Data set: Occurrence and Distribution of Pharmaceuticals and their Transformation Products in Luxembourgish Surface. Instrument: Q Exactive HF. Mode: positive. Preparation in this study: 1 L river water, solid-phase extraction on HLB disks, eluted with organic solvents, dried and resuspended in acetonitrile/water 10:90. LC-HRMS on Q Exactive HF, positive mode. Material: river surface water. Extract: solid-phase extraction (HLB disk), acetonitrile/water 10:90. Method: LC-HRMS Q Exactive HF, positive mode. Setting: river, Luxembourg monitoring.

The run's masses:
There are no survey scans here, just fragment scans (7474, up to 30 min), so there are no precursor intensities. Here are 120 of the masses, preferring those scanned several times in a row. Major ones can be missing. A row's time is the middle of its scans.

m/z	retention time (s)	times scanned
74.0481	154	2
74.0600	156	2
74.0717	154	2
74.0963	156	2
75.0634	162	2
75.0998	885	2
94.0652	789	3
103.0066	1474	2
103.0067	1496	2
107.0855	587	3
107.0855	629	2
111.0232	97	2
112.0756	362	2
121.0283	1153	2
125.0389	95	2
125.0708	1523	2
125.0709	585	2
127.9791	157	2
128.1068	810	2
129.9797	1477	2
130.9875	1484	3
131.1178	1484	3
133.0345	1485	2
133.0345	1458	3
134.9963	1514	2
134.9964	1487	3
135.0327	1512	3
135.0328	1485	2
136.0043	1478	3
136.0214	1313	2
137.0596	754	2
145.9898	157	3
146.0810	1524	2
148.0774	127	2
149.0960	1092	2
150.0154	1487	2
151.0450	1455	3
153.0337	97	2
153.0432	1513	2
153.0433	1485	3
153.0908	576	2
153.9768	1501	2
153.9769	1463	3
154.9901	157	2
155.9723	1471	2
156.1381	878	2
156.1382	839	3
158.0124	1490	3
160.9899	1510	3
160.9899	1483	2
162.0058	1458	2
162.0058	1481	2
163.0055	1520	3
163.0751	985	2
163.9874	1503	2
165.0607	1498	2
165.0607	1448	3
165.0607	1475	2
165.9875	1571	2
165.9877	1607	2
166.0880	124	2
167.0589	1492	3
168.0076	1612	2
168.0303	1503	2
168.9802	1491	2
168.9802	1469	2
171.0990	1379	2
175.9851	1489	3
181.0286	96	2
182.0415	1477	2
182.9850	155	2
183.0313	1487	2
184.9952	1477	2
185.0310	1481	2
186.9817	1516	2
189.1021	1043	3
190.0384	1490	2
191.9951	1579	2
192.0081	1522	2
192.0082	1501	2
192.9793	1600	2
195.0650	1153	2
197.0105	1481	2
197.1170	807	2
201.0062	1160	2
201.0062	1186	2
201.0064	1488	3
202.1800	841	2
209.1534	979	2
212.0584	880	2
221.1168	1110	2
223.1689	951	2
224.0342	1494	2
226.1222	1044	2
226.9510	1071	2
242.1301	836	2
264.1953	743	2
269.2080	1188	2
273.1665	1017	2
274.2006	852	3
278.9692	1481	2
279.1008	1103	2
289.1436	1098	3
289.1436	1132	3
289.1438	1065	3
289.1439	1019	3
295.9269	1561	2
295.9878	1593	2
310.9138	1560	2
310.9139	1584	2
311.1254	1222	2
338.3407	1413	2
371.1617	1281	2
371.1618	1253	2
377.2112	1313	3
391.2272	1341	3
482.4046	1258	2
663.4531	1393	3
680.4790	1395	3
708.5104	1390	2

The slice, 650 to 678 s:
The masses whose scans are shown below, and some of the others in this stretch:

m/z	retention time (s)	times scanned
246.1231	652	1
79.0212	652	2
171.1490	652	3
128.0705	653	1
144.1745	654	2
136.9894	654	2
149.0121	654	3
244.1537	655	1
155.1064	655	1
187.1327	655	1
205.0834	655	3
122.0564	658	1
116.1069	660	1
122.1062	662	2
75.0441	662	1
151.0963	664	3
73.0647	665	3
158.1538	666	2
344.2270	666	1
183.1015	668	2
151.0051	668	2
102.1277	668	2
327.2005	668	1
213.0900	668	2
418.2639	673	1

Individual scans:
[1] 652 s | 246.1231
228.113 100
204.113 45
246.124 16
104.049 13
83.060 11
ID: Putatively 4-Acetamidoantipyrine (C13H15N3O2, [M+H]+): CC(=O)Nc1c(C)n(C)n(-c2ccccc2)c1=O.
Peak assignments:
  246.124 precursor
  228.113 C13H14N3O+ loss of H2O
  204.113 C11H14N3O+ loss of C2H2O
  104.049 C7H6N+ loss of C6H10N2O2
  83.060 C4H7N2+ loss of C9H9NO2

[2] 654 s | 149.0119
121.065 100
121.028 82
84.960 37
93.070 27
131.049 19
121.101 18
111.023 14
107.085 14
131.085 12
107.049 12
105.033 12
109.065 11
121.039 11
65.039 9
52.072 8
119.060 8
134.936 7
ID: No annotation.

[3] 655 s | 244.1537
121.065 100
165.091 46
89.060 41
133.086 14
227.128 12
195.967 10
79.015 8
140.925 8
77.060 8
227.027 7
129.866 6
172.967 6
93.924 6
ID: Tentatively 2-[2-(2-phenoxyethoxy)ethoxy]ethanol, OCCOCCOCCOc1ccccc1 (C12H18O4, [M+NH4]+).
Chance of each structure for C12H18O4 [M+NH4]+:
  2-[2-(2-phenoxyethoxy)ethoxy]ethanol, OCCOCCOCCOc1ccccc1, p=62%
  not listed, p=38%
Peak assignments:
  227.128 C12H19O4+ loss of NH3
  165.091 C10H13O2+
  133.086 C6H13O3+ loss of C6H9NO
  121.065 C8H9O+
  89.060 C4H9O2+ loss of C8H13NO2
  77.060 C3H9O2+ loss of C9H13NO2

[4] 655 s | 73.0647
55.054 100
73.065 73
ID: Likely formula C4H8O ([M+H]+, ion C4H9O+). Likely class: Organooxygen compounds.
Chance of each structure for C4H8O [M+H]+:
  Butanone, CCC(C)=O, p=47%
  2-methylpropanal, CC(C)C=O, p=11%
  not listed, p=42%
Peak assignments:
  73.065 precursor
  55.054 C4H7+ loss of H2O

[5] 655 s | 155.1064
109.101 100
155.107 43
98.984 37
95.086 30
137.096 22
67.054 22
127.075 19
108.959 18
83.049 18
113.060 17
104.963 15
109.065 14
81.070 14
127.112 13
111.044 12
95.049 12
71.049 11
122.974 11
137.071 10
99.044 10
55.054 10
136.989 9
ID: Likely formula C9H14O2 ([M+H]+, ion C9H15O2+).
Peak assignments:
  155.107 precursor
  137.096 C9H13O+ loss of H2O
  127.112 C8H15O+ loss of CO
  127.075 C7H11O2+ loss of C2H4
  113.060 C6H9O2+ loss of C3H6
  111.044 C6H7O2+ loss of C3H8
  109.101 C8H13+ loss of CH2O2
  109.065 C7H9O+ loss of C2H6O
  99.044 C5H7O2+ loss of C4H8
  95.086 C7H11+ loss of C2H4O2
  95.049 C6H7O+ loss of C3H8O
  83.049 C5H7O+ loss of C4H8O
  81.070 C6H9+ loss of C3H6O2
  71.049 C4H7O+ loss of C5H8O
  67.054 C5H7+ loss of C4H8O2
  55.054 C4H7+ loss of C5H8O2

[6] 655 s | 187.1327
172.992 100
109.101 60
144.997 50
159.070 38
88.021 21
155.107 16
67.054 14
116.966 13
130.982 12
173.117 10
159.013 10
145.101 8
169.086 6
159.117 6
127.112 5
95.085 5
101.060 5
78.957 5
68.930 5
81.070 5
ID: Tentative composition C10H19O3+. The call may need more than this one scan.

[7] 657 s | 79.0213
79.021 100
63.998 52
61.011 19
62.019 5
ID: Dimethyl sulfoxide, C[S+](C)[O-]; C2H6OS, [M+H]+. No standard was run.
Chance of each structure for C2H6OS [M+H]+:
  Dimethyl sulfoxide, C[S+](C)[O-], p=90%
  not listed, p=10%
Peak assignments:
  79.021 precursor
  61.011 C2H5S+ loss of H2O

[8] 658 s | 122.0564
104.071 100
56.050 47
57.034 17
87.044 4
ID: Low-mass fragments fit 57.034 C3H5O+, 56.050 C3H6N+.

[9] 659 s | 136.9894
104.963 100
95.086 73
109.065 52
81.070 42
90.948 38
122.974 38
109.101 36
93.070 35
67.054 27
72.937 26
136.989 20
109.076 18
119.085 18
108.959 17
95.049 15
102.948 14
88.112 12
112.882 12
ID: Probably not a sample metabolite as such: iron adduct ion, FeC2H9O3+.

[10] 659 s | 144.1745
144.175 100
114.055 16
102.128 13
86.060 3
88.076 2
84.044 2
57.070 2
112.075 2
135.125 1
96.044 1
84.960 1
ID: Ion formula C9H22N+; adduct and structure open.

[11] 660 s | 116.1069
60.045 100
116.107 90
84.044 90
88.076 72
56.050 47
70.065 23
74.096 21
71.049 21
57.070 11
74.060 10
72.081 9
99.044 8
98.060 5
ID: Ion formula C6H14NO+; adduct and structure open.
Peak assignments:
  116.107 precursor
  88.076 C4H10NO+ loss of C2H4
  74.096 C4H12N+ loss of C2H2O
  74.060 C3H8NO+ loss of C3H6
  72.081 C4H10N+ loss of C2H4O
  71.049 C4H7O+ loss of C2H7N
  70.065 C4H8N+ loss of C2H6O
  60.045 C2H6NO+ loss of C4H8
  57.070 C4H9+ loss of C2H5NO
  56.050 C3H6N+ loss of C3H8O

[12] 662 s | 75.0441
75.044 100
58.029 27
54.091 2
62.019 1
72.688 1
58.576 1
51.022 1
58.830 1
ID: Likely formula C3H6O2 ([M+H]+, ion C3H7O2+).

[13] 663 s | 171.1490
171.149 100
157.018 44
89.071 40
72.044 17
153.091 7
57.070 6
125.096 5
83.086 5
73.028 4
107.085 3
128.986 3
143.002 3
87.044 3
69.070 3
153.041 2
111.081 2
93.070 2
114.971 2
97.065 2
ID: Tentative composition C9H19N2O+.
Peak assignments:
  171.149 precursor
  125.096 C8H13O+ loss of CH6N2
  111.081 C7H11O+ loss of C2H8N2
  107.085 C8H11+
  97.065 C6H9O+ loss of C3H10N2
  93.070 C7H9+
  89.071 C3H9N2O+ loss of C6H10
  83.086 C6H11+ loss of C3H8N2O
  72.044 C3H6NO+ loss of C6H13N
  69.070 C5H9+ loss of C4H10N2O
  57.070 C4H9+ loss of C5H10N2O

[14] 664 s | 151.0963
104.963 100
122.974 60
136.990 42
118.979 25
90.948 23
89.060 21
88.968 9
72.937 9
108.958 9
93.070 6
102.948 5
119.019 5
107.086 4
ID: Likely formula C6H14O4 ([M+H]+, ion C6H15O4+). Much of the strong signal is not assigned to this ion.

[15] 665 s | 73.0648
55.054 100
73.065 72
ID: Likely formula C4H8O ([M+H]+, ion C4H9O+). Likely class: Organooxygen compounds.
Chance of each structure for C4H8O [M+H]+:
  Butanone, CCC(C)=O, p=47%
  2-methylpropanal, CC(C)C=O, p=11%
  not listed, p=42%
Peak assignments:
  73.065 precursor
  55.054 C4H7+ loss of H2O

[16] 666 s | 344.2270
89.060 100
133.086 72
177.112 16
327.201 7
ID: Likely heptaethylene glycol, OCCOCCOCCOCCOCCOCCOCCO (C14H30O8, [M+NH4]+).
Chance of each structure for C14H30O8 [M+NH4]+:
  heptaethylene glycol, OCCOCCOCCOCCOCCOCCOCCO, p=80%
  not listed, p=20%
Peak assignments:
  327.201 C14H31O8+ loss of NH3
  177.112 C8H17O4+ (piece *CCOCCOCCOCCO)
  133.086 C6H13O3+ (piece *CCOCCOCCO)
  89.060 C4H9O2+ (piece *CCOCCO)

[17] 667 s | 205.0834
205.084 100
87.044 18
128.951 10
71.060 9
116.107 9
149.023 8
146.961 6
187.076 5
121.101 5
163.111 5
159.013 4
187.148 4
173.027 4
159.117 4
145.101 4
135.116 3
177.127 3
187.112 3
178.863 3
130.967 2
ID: Ion formula C10H14NaO3+; adduct and structure open. Another ion of the same compound would help confirm this.

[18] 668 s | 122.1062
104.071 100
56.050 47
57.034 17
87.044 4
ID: Not annotated.

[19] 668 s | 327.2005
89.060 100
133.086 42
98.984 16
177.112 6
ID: Comes out with scan 16, and together they fit one molecule, C14H30O8, as [M+NH4]+ there and [M+H]+ here. Likely heptaethylene glycol, OCCOCCOCCOCCOCCOCCOCCO (C14H30O8, [M+H]+).
Chance of each structure for C14H30O8 [M+H]+:
  heptaethylene glycol, OCCOCCOCCOCCOCCOCCOCCO, p=82%
  not listed, p=18%
Peak assignments:
  177.112 C8H17O4+ (piece *CCOCCOCCOCCO)
  133.086 C6H13O3+ (piece *CCOCCOCCO)
  89.060 C4H9O2+ (piece *CCOCCO)

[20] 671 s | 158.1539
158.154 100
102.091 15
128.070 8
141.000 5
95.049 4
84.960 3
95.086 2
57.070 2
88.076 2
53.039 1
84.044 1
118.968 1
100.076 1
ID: Likely formula C9H19NO ([M+H]+, ion C9H20NO+). A better scan would help confirm this.
Peak assignments:
  158.154 precursor
  102.091 C5H12NO+ loss of C4H8
  100.076 C5H10NO+ loss of C4H10
  95.086 C7H11+
  88.076 C4H10NO+ loss of C5H10
  57.070 C4H9+ loss of C5H11NO
  53.039 C4H5+

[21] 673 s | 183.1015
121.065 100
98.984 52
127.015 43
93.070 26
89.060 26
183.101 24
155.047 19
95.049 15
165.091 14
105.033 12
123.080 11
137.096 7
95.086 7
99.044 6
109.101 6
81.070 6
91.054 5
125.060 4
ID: Likely formula C10H14O3 ([M+H]+, ion C10H15O3+).
Chance of each structure for C10H14O3 [M+H]+:
  2-(2-phenoxyethoxy)ethanol, OCCOCCOc1ccccc1, p=22%
  not listed, p=78%
Peak assignments:
  183.101 precursor
  165.091 C10H13O2+ loss of H2O
  137.096 C9H13O+ loss of CH2O2
  125.060 C7H9O2+ loss of C3H6O
  123.080 C8H11O+ loss of C2H4O2
  121.065 C8H9O+ loss of C2H6O2
  109.101 C8H13+ loss of C2H2O3
  105.033 C7H5O+
  99.044 C5H7O2+ loss of C5H8O
  95.086 C7H11+ loss of C3H4O3
  95.049 C6H7O+ loss of C4H8O2
  93.070 C7H9+ loss of C3H6O3
  91.054 C7H7+ loss of C3H8O3
  89.060 C4H9O2+ loss of C6H6O
  81.070 C6H9+ loss of C4H6O3

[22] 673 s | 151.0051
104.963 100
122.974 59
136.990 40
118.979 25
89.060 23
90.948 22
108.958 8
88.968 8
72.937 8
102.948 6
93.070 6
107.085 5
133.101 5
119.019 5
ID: Likely inorganic or metal-containing ion.

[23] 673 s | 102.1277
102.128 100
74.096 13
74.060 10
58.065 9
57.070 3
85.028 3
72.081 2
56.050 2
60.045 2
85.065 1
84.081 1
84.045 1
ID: Ion formula C6H16N+; adduct and structure open. Likely class: Organonitrogen compounds. May be an in-source fragment.
Peak assignments:
  102.128 precursor
  74.096 C4H12N+ loss of C2H4
  72.081 C4H10N+ loss of C2H6
  58.065 C3H8N+ loss of C3H8
  57.070 C4H9+ loss of C2H7N

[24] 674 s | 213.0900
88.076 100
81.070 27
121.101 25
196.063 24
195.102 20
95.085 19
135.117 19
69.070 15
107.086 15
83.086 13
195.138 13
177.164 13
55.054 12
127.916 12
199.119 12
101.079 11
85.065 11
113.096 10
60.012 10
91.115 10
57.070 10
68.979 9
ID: Neutral losses: NH3 to 196.063. Low-mass fragments fit 135.117 C10H15+, 121.101 C9H13+, 107.086 C8H11+, 95.085 C7H11+, 88.076 C4H10NO+, 83.086 C6H11+, 81.070 C6H9+, 69.070 C5H9+, 57.070 C4H9+, 55.054 C4H7+. Formula candidates: C6H17N2O4S+ 0.08.

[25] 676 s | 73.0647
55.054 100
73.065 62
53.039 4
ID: Likely formula C4H8O ([M+H]+, ion C4H9O+).
Chance of each structure for C4H8O [M+H]+:
  Butanone, CCC(C)=O, p=47%
  2-methylpropanal, CC(C)C=O, p=11%
  not listed, p=42%
Peak assignments:
  73.065 precursor
  55.054 C4H7+ loss of H2O

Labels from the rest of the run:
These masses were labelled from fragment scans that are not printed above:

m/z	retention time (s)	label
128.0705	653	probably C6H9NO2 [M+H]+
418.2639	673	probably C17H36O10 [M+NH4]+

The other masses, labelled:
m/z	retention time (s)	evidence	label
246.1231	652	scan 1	putatively 4-Acetamidoantipyrine, C13H15N3O2 [M+H]+
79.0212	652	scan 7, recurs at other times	Dimethyl sulfoxide, C2H6OS [M+H]+, usually a lab contaminant (perhaps background, or a peak's tail)
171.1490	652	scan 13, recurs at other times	tentatively C9H19N2O+ (perhaps background, or a peak's tail)
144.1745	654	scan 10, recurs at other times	probably C9H22N+ (perhaps background, or a peak's tail)
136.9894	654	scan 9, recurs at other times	probably an iron adduct ion (perhaps background, or a peak's tail)
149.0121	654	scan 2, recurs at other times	no label (perhaps background, or a peak's tail)
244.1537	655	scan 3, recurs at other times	tentatively 2-[2-(2-phenoxyethoxy)ethoxy]ethanol, C12H18O4 [M+NH4]+, usually a lab contaminant (perhaps background, or a peak's tail)
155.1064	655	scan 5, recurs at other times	probably C9H14O2 [M+H]+ (perhaps background, or a peak's tail)
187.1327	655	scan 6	tentatively C10H19O3+
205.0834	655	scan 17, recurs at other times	probably C10H14NaO3+ (perhaps background, or a peak's tail)
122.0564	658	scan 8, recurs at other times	no label (perhaps background, or a peak's tail)
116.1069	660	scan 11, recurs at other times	C6H14NO+ (perhaps background, or a peak's tail)
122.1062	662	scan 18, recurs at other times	no label (perhaps background, or a peak's tail)
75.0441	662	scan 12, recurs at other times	probably C3H6O2 [M+H]+ (perhaps background, or a peak's tail)
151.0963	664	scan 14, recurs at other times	probably C6H14O4 [M+H]+ (the spectrum may be mixed) (perhaps background, or a peak's tail)
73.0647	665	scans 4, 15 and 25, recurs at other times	probably C4H8O [M+H]+ (perhaps background, or a peak's tail)
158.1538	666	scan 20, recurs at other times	probably C9H19NO [M+H]+ (perhaps background, or a peak's tail)
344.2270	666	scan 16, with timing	probably [M+NH4]+ of the molecule that gives 327.2005 (likely heptaethylene glycol), usually a lab contaminant
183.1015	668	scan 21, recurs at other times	probably C10H14O3 [M+H]+ (perhaps background, or a peak's tail)
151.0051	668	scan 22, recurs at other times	probably an inorganic or metal-containing ion (perhaps background, or a peak's tail)
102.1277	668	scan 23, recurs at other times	C6H16N+ (perhaps background, or a peak's tail)
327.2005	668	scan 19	likely heptaethylene glycol, C14H30O8 [M+H]+, usually a lab contaminant
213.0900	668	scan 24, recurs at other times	no label (perhaps background, or a peak's tail)

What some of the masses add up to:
- At 668 s, 2 masses probably come from one molecule, likely heptaethylene glycol (C14H30O8), usually a lab contaminant: 327.2005 [M+H]+ and 344.2270 [M+NH4]+.